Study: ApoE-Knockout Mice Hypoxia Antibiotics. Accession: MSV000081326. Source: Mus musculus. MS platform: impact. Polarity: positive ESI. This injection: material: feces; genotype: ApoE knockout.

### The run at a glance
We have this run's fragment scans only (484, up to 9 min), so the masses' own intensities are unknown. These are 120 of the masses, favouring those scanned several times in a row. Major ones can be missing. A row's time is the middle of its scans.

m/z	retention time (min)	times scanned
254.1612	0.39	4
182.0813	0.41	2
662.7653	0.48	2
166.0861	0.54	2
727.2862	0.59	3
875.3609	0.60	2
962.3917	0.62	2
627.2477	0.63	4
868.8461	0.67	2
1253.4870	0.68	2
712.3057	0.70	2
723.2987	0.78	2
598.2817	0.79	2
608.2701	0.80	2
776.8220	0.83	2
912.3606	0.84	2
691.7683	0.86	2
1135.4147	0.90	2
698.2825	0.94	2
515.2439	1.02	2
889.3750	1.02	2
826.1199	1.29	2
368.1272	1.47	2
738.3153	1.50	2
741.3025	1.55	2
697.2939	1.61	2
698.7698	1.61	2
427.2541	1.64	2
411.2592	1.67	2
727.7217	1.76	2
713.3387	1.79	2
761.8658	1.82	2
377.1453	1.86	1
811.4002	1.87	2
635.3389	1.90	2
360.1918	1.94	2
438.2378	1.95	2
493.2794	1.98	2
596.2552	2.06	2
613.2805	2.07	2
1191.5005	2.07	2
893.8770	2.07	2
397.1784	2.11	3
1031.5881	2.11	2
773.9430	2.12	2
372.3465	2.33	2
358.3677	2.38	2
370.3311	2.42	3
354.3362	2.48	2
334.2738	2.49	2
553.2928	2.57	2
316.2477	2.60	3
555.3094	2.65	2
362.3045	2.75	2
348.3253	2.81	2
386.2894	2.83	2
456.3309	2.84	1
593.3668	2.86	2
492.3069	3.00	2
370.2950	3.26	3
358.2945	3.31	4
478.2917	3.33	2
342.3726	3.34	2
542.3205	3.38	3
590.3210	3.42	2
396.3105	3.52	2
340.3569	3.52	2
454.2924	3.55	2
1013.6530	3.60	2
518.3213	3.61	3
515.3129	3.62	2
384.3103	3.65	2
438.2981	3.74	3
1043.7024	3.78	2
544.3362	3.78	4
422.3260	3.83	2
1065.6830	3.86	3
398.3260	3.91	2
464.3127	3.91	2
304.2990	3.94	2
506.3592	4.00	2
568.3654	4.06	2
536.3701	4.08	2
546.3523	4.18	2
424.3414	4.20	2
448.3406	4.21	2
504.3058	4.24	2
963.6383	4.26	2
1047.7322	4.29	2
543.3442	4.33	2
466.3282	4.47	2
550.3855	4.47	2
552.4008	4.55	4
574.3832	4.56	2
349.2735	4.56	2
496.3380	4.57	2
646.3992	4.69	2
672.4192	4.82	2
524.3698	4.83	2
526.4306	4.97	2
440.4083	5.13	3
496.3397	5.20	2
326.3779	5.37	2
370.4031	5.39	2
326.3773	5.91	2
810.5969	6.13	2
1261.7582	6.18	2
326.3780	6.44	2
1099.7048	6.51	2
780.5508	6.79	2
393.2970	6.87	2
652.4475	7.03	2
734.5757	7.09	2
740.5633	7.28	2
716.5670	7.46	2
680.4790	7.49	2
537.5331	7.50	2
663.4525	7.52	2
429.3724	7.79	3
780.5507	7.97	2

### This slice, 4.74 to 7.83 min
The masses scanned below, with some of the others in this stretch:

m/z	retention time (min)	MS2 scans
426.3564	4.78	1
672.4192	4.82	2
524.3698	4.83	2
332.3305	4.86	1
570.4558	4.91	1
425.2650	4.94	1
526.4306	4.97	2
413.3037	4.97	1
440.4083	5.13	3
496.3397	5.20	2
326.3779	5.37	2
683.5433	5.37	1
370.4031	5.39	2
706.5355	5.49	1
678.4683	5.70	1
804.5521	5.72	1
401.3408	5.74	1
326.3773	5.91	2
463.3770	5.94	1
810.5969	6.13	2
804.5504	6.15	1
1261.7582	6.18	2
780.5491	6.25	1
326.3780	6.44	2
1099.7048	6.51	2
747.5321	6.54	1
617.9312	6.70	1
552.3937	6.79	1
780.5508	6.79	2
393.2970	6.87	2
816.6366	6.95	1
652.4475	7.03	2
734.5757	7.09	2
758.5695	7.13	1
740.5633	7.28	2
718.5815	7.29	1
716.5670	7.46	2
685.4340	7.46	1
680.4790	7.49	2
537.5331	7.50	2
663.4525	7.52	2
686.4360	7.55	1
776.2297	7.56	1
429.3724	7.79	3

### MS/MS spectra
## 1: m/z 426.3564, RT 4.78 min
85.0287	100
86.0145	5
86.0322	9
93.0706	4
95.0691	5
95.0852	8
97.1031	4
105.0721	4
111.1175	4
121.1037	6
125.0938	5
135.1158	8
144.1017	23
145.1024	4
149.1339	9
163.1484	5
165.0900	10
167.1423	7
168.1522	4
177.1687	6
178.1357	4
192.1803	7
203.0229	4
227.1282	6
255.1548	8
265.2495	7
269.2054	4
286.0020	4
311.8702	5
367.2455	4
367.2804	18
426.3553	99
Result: Ion formula C25H48NO4+; adduct and structure open. Estimated probability 0.99. Likely class: Fatty Acyls.
Assigned peaks:
  m/z 85.0287 C4H5O2+
  m/z 93.0706 C7H9+
  m/z 95.0852 C7H11+
  m/z 111.1175 C8H15+
  m/z 135.1158 C10H15+
  m/z 144.1017 C7H14NO2+
  m/z 163.1484 C12H19+
  m/z 165.0900 C10H13O2+
  m/z 167.1423 C11H19O+
  m/z 227.1282 C12H19O4+
  m/z 426.3553 C25H48NO4+ (precursor)

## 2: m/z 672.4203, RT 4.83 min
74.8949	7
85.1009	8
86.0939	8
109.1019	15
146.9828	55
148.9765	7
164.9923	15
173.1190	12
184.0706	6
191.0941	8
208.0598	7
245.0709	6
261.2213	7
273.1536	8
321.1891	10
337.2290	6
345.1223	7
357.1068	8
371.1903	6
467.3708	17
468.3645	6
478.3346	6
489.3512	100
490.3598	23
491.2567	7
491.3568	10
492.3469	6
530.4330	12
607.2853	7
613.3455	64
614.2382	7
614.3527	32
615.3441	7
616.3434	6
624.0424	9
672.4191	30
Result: [M+Na]+ of PC 25:1;O, C33H64NO9P. Estimated probability 0.92.
Assigned peaks:
  m/z 85.1009 C6H13+
  m/z 109.1019 C8H13+
  m/z 164.9923 C2H7NaO5P+
  m/z 173.1190 C12H15N+•
  m/z 208.0598 C10H10NO4+
  m/z 261.2213 C18H29O+
  m/z 357.1068 C14H23NaO7P+
  m/z 468.3645 C25H51NNaO5+
  m/z 530.4330 C30H61NO4P+
  m/z 613.3455 C30H55NaO9P+ (C3H9N lost)
  m/z 672.4191 C33H64NNaO9P+ (precursor)

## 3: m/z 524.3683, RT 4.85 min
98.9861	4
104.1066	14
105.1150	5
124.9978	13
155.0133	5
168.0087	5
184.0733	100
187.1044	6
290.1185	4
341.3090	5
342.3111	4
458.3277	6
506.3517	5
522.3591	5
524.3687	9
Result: Lipid: LPC 18:0 (C26H54NO7P, [M+H]+).
Assigned peaks:
  m/z 104.1066 C5H14NO+
  m/z 184.0733 C5H15NO4P+
  m/z 524.3687 C26H55NO7P+ (precursor)

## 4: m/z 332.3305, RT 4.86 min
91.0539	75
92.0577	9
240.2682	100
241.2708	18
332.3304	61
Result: [M]+ of C23H42N: Benzyl-dimethyl-tetradecylammonium, CCCCCCCCCCCCCC[N+](C)(C)Cc1ccccc1, or an isomer much like it. Estimated probability 0.97. Likely class: Benzene and substituted derivatives.
Assigned peaks:
  m/z 91.0539 C7H7+
  m/z 240.2682 C16H34N+ (C7H8 lost)
  m/z 332.3304 C23H42N+ (precursor)

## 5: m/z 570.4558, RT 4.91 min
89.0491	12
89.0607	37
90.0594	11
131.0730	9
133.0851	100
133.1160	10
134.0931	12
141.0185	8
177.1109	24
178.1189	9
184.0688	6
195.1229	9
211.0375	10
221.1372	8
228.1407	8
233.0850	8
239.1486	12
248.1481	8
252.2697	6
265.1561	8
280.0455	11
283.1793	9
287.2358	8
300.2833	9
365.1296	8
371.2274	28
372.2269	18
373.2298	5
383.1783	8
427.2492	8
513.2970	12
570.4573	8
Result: Best ion formula, uncertain: C29H64NO9+. Estimated probability 0.59.
Assigned peaks:
  m/z 133.0851 C6H13O3+
  m/z 141.0185 C6H5O4+
  m/z 195.1229 C8H19O5+
  m/z 221.1372 C10H21O5+
  m/z 239.1486 C10H23O6+
  m/z 248.1481 C11H22NO5+
  m/z 287.2358 C20H31O+
  m/z 371.2274 C16H35O9+
  m/z 570.4573 C29H64NO9+ (precursor)
Ranked candidates for C29H60O9 [M+NH4]+:
  CCCCCCCCCCCCCOCCOCCOCCOCCOCCOCCOCCOCCO (16%)
  CC(C)CCCCCCCCCCOCCOCCOCCOCCOCCOCCOCCOCCO (5%)
  none of these (79%)

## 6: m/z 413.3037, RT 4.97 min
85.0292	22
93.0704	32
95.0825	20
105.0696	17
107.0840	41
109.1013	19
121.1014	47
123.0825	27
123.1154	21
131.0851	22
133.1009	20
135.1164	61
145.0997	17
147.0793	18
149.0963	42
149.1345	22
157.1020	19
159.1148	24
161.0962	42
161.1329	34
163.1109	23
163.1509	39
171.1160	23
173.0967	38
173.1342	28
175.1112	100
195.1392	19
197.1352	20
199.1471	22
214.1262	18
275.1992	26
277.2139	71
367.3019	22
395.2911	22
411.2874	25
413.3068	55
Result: Ion formula C27H41O3+; adduct and structure open. Estimated probability 1.00. Likely class: Steroids and steroid derivatives.
Assigned peaks:
  m/z 85.0292 C4H5O2+
  m/z 93.0704 C7H9+
  m/z 105.0696 C8H9+
  m/z 109.1013 C8H13+
  m/z 121.1014 C9H13+
  m/z 131.0851 C10H11+
  m/z 133.1009 C10H13+
  m/z 135.1164 C10H15+
  m/z 147.0793 C10H11O+
  m/z 149.0963 C10H13O+
  m/z 161.0962 C11H13O+
  m/z 161.1329 C12H17+
  m/z 163.1109 C11H15O+
  m/z 171.1160 C13H15+
  m/z 173.0967 C12H13O+
  m/z 175.1112 C12H15O+
  m/z 199.1471 C15H19+
  m/z 275.1992 C18H27O2+
  m/z 413.3068 C27H41O3+ (precursor)
Ranked candidates:
  CC(CCCC(C)C1CCC2C3C=CC4=CC(=O)CCC4(C)C3CCC12C)C(=O)O as [M+H]+ (in silico) (13%)
  3beta-hydroxycholest-5-en-7-one-26-oate, CC(CCCC(C)C1CCC2C3C(=O)C=C4CC(O)CCC4(C)C3CCC12C)C(=O)O as [M+H-H2O]+ (12%)
  none of these (75%)

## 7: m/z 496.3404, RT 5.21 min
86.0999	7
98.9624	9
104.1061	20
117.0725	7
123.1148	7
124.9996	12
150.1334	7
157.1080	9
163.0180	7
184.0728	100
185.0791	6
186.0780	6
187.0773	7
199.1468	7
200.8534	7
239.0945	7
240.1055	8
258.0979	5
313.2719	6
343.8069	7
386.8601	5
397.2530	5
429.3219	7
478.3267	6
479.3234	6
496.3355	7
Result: Fragments are those of a lysophosphatidylcholine. Mass fits LPC 16:0, C24H50NO7P, as [M+H]+.
Assigned peaks:
  m/z 104.1061 C5H14NO+
  m/z 124.9996 C2H6O4P+
  m/z 184.0728 C5H15NO4P+
  m/z 313.2719 C19H37O3+
  m/z 478.3267 C24H49NO6P+ (H2O lost)
  m/z 496.3355 C24H51NO7P+ (precursor)

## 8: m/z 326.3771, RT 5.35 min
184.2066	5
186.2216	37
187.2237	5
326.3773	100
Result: [M]+ of C22H48N: Didecyl-dimethylammonium, CCCCCCCCCC[N+](C)(C)CCCCCCCCCC, or an isomer much like it. Estimated probability 0.95.
Assigned peaks:
  m/z 184.2066 C12H26N+
  m/z 186.2216 C12H28N+
  m/z 326.3773 C22H48N+ (precursor)
Ranked candidates for C22H48N [M]+:
  Didecyl-dimethylammonium, CCCCCCCCCC[N+](C)(C)CCCCCCCCCC (48%)
  none of these (52%)

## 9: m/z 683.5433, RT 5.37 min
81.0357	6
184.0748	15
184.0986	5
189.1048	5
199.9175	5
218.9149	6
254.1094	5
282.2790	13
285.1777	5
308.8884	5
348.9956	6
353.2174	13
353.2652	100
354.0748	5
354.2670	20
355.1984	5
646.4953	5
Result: Ion formula C38H76NaO8+; adduct and structure open. Estimated probability 0.95.
Assigned peaks:
  m/z 353.2174 C16H33O8+
  m/z 353.2652 C19H38NaO4+

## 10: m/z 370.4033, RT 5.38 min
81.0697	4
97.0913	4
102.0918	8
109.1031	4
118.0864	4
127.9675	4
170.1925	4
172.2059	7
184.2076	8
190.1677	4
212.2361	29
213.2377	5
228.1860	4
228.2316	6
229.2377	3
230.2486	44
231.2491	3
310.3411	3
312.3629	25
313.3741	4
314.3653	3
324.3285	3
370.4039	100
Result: Ion C24H52NO+, likely [M]+ of C24H52NO; structure open. Estimated probability 0.89. Likely class: Organonitrogen compounds.
Assigned peaks:
  m/z 81.0697 C6H9+
  m/z 102.0918 C5H12NO+
  m/z 172.2059 C11H26N+
  m/z 212.2361 C14H30N+
  m/z 228.2316 C14H30NO+
  m/z 230.2486 C14H32NO+
  m/z 312.3629 C21H46N+ (C3H6O lost)
  m/z 370.4039 C24H52NO+ (precursor)
Ranked candidates for C24H52NO [M]+:
  CCCCCCCCCC[N+](C)(CCCCCCCCCC)CC(C)O (in silico) (20%)
  didecyl-(3-hydroxypropyl)-methylazanium, CCCCCCCCCC[N+](C)(CCCO)CCCCCCCCCC (11%)
  none of these (69%)

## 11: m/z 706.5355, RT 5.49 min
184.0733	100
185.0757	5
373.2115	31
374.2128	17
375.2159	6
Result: [M+H]+ of PC 30:0, C38H76NO8P (rule-based lipid annotation).
Assigned peaks:
  m/z 184.0733 C5H15NO4P+
  m/z 373.2115 C19H34O5P+

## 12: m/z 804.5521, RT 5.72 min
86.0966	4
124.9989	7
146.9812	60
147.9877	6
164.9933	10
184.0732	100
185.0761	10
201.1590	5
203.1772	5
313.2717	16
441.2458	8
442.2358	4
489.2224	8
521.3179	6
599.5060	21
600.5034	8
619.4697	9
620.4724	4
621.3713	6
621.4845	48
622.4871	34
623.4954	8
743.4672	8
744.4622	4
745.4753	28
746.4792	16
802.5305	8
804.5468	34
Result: Ion formula C44H80NNaO8P+; adduct and structure open. Estimated probability 0.98.
Assigned peaks:
  m/z 86.0966 C5H12N+
  m/z 146.9812 C2H5NaO4P+
  m/z 599.5060 C42H65NO+•
  m/z 745.4753 C41H71NaO8P+ (C3H9N lost)
  m/z 804.5468 C44H80NNaO8P+ (precursor)

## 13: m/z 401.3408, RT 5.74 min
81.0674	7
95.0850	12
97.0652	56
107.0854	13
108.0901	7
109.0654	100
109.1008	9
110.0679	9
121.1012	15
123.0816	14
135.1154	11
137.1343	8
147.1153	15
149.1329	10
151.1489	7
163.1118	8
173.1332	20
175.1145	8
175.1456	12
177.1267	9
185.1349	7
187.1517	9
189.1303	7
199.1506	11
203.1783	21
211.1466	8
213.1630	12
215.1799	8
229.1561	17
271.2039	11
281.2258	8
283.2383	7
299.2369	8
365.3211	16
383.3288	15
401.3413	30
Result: Ion C27H45O2+, likely [M+H]+ of C27H44O2; structure open. Estimated probability 0.92.
Assigned peaks:
  m/z 95.0850 C7H11+
  m/z 97.0652 C6H9O+
  m/z 107.0854 C8H11+
  m/z 109.0654 C7H9O+
  m/z 109.1008 C8H13+
  m/z 121.1012 C9H13+
  m/z 149.1329 C11H17+
  m/z 151.1489 C11H19+
  m/z 163.1118 C11H15O+
  m/z 173.1332 C13H17+
  m/z 177.1267 C12H17O+
  m/z 203.1783 C15H23+
  m/z 213.1630 C16H21+
  m/z 215.1799 C16H23+
  m/z 299.2369 C21H31O+
  m/z 365.3211 C27H41+ (2 H2O lost)
  m/z 383.3288 C27H43O+ (H2O lost)
  m/z 401.3413 C27H45O2+ (precursor)
Ranked candidates for C27H44O2 [M+H]+:
  CC(C)CC(O)CC(C)C1CCC2C3CCC4=CC(=O)CCC4(C)C3CCC12C (23%)
  3-oxocholest-4-en-26-ol, CC(CO)CCCC(C)C1CCC2C3CCC4=CC(=O)CCC4(C)C3CCC12C (8%)
  CC(CCCC(C)(C)O)C1CCC2C3CC=C4CC(=O)CCC4(C)C3CCC12C (3%)
  none of these (66%)

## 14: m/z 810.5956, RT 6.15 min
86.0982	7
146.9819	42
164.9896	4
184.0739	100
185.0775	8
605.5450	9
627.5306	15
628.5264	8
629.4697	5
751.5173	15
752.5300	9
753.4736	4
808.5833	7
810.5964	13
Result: Ion formula C44H86NNaO8P+; adduct and structure open. Estimated probability 0.95. Likely class: Glycerophospholipids.
Assigned peaks:
  m/z 146.9819 C2H5NaO4P+
  m/z 605.5450 C37H74NaO4+
  m/z 627.5306 C39H72NaO4+
  m/z 628.5264 C38H71NNaO4+
  m/z 810.5964 C44H86NNaO8P+ (precursor)

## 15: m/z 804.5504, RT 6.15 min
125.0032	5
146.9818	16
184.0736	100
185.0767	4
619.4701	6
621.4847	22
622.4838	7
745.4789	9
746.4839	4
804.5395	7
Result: [M+H]+ of PC 38:7, C46H78NO8P. Estimated probability 0.91.
Assigned peaks:
  m/z 184.0736 C5H15NO4P+
  m/z 622.4838 C40H64NO4+
  m/z 745.4789 C43H70O8P+ (C3H9N lost)

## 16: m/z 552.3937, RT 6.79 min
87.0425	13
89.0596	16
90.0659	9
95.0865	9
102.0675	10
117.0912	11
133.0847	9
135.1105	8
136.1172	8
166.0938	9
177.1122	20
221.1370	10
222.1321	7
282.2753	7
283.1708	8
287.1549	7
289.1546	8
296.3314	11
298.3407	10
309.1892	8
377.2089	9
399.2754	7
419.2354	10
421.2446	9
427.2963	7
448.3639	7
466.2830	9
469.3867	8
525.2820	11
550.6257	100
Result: Low-mass fragments fit 117.0912 C6H13O2+, 89.0596 C4H9O2+. Commonly read as 89.0596 (polyethylene glycol unit), though other structures fit.

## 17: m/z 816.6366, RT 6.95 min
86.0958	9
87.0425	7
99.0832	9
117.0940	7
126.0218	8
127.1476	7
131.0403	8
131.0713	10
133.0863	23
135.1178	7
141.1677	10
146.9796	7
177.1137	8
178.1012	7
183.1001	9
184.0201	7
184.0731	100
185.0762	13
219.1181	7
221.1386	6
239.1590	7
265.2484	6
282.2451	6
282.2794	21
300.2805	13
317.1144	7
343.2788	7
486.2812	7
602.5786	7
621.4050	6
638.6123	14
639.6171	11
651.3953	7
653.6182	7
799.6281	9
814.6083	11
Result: Low-mass fragments fit 133.0863 C6H13O3+, 127.1476 C9H19+, 86.0958 C5H12N+. Commonly read as 133.0863 (polyethylene glycol unit), though other structures fit.

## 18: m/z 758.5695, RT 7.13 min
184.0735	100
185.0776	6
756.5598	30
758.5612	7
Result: [M+H]+ of PC 34:2, C42H80NO8P. Estimated probability 0.96.
Assigned peaks:
  m/z 184.0735 C5H15NO4P+
  m/z 758.5612 C42H81NO8P+ (precursor)

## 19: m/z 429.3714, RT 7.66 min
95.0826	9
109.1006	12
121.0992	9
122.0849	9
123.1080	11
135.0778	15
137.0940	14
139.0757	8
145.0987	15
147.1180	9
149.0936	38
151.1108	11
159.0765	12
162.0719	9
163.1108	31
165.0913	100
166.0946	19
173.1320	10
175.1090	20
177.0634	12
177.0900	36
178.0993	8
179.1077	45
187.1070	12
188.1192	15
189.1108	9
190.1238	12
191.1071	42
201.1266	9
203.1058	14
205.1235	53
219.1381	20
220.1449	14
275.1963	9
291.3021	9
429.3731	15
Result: Ion formula C29H49O2+; adduct and structure open. Estimated probability 0.95.
Assigned peaks:
  m/z 109.1006 C8H13+
  m/z 139.0757 C8H11O2+
  m/z 151.1108 C10H15O+
  m/z 163.1108 C11H15O+
  m/z 165.0913 C10H13O2+
  m/z 173.1320 C13H17+
  m/z 177.0900 C11H13O2+
  m/z 188.1192 C13H16O+•
  m/z 191.1071 C12H15O2+
  m/z 201.1266 C14H17O+
  m/z 203.1058 C13H15O2+
  m/z 219.1381 C14H19O2+
  m/z 220.1449 C14H20O2+•
  m/z 429.3731 C29H49O2+ (precursor)

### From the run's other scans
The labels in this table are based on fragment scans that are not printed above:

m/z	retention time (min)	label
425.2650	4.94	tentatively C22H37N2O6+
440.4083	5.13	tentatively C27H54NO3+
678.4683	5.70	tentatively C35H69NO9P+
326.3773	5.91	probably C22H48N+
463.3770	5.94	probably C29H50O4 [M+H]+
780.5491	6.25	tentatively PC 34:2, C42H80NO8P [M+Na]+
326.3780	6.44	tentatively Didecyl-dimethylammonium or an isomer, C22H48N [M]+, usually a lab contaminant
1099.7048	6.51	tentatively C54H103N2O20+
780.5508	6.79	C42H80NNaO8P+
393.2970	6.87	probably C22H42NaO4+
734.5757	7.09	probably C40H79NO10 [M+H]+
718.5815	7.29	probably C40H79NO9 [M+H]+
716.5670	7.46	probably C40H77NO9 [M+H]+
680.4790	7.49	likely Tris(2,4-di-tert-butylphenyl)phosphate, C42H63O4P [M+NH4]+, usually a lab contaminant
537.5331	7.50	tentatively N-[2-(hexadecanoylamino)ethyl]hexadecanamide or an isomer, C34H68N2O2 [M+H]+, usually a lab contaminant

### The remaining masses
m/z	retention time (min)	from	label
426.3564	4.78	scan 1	C25H48NO4+
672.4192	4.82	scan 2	PC 25:1;O, C33H64NO9P [M+Na]+
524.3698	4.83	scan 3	LPC 18:0, C26H54NO7P [M+H]+
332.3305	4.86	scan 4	Benzyl-dimethyl-tetradecylammonium or an isomer, C23H42N [M]+, usually a lab contaminant
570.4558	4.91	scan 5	tentatively C29H64NO9+
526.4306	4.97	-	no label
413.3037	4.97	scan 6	C27H41O3+
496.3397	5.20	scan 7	LPC 16:0, C24H50NO7P [M+H]+
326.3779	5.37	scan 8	Didecyl-dimethylammonium or an isomer, C22H48N [M]+, usually a lab contaminant
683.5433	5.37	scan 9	C38H76NaO8+
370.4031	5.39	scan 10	probably C24H52NO [M]+
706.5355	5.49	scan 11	PC 30:0, C38H76NO8P [M+H]+
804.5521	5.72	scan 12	C44H80NNaO8P+
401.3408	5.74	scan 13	probably C27H44O2 [M+H]+
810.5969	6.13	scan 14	C44H86NNaO8P+
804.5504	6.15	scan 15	PC 38:7, C46H78NO8P [M+H]+
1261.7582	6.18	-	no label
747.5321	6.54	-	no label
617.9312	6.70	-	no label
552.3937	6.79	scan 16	no label
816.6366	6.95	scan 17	no label
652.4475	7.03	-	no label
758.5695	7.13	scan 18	PC 34:2, C42H80NO8P [M+H]+
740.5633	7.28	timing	probably [M+Na]+ of the molecule that gives 718.5815 (C40H79NO9)
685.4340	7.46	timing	probably [M+Na]+ of the molecule that gives 680.4790 (likely Tris(2,4-di-tert-butylphenyl)phosphate), usually a lab contaminant
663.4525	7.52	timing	probably [M+H]+ of the molecule that gives 680.4790 (likely Tris(2,4-di-tert-butylphenyl)phosphate), usually a lab contaminant
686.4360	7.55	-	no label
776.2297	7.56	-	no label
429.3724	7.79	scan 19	C29H49O2+

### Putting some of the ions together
- At 7.29 min, 2 masses probably come from one molecule, C40H79NO9: 718.5815 [M+H]+ and 740.5633 [M+Na]+.
- At 7.49 min, 3 masses probably come from one molecule, likely Tris(2,4-di-tert-butylphenyl)phosphate (C42H63O4P), usually a lab contaminant: 680.4790 [M+NH4]+, 663.4525 [M+H]+ and 685.4340 [M+Na]+.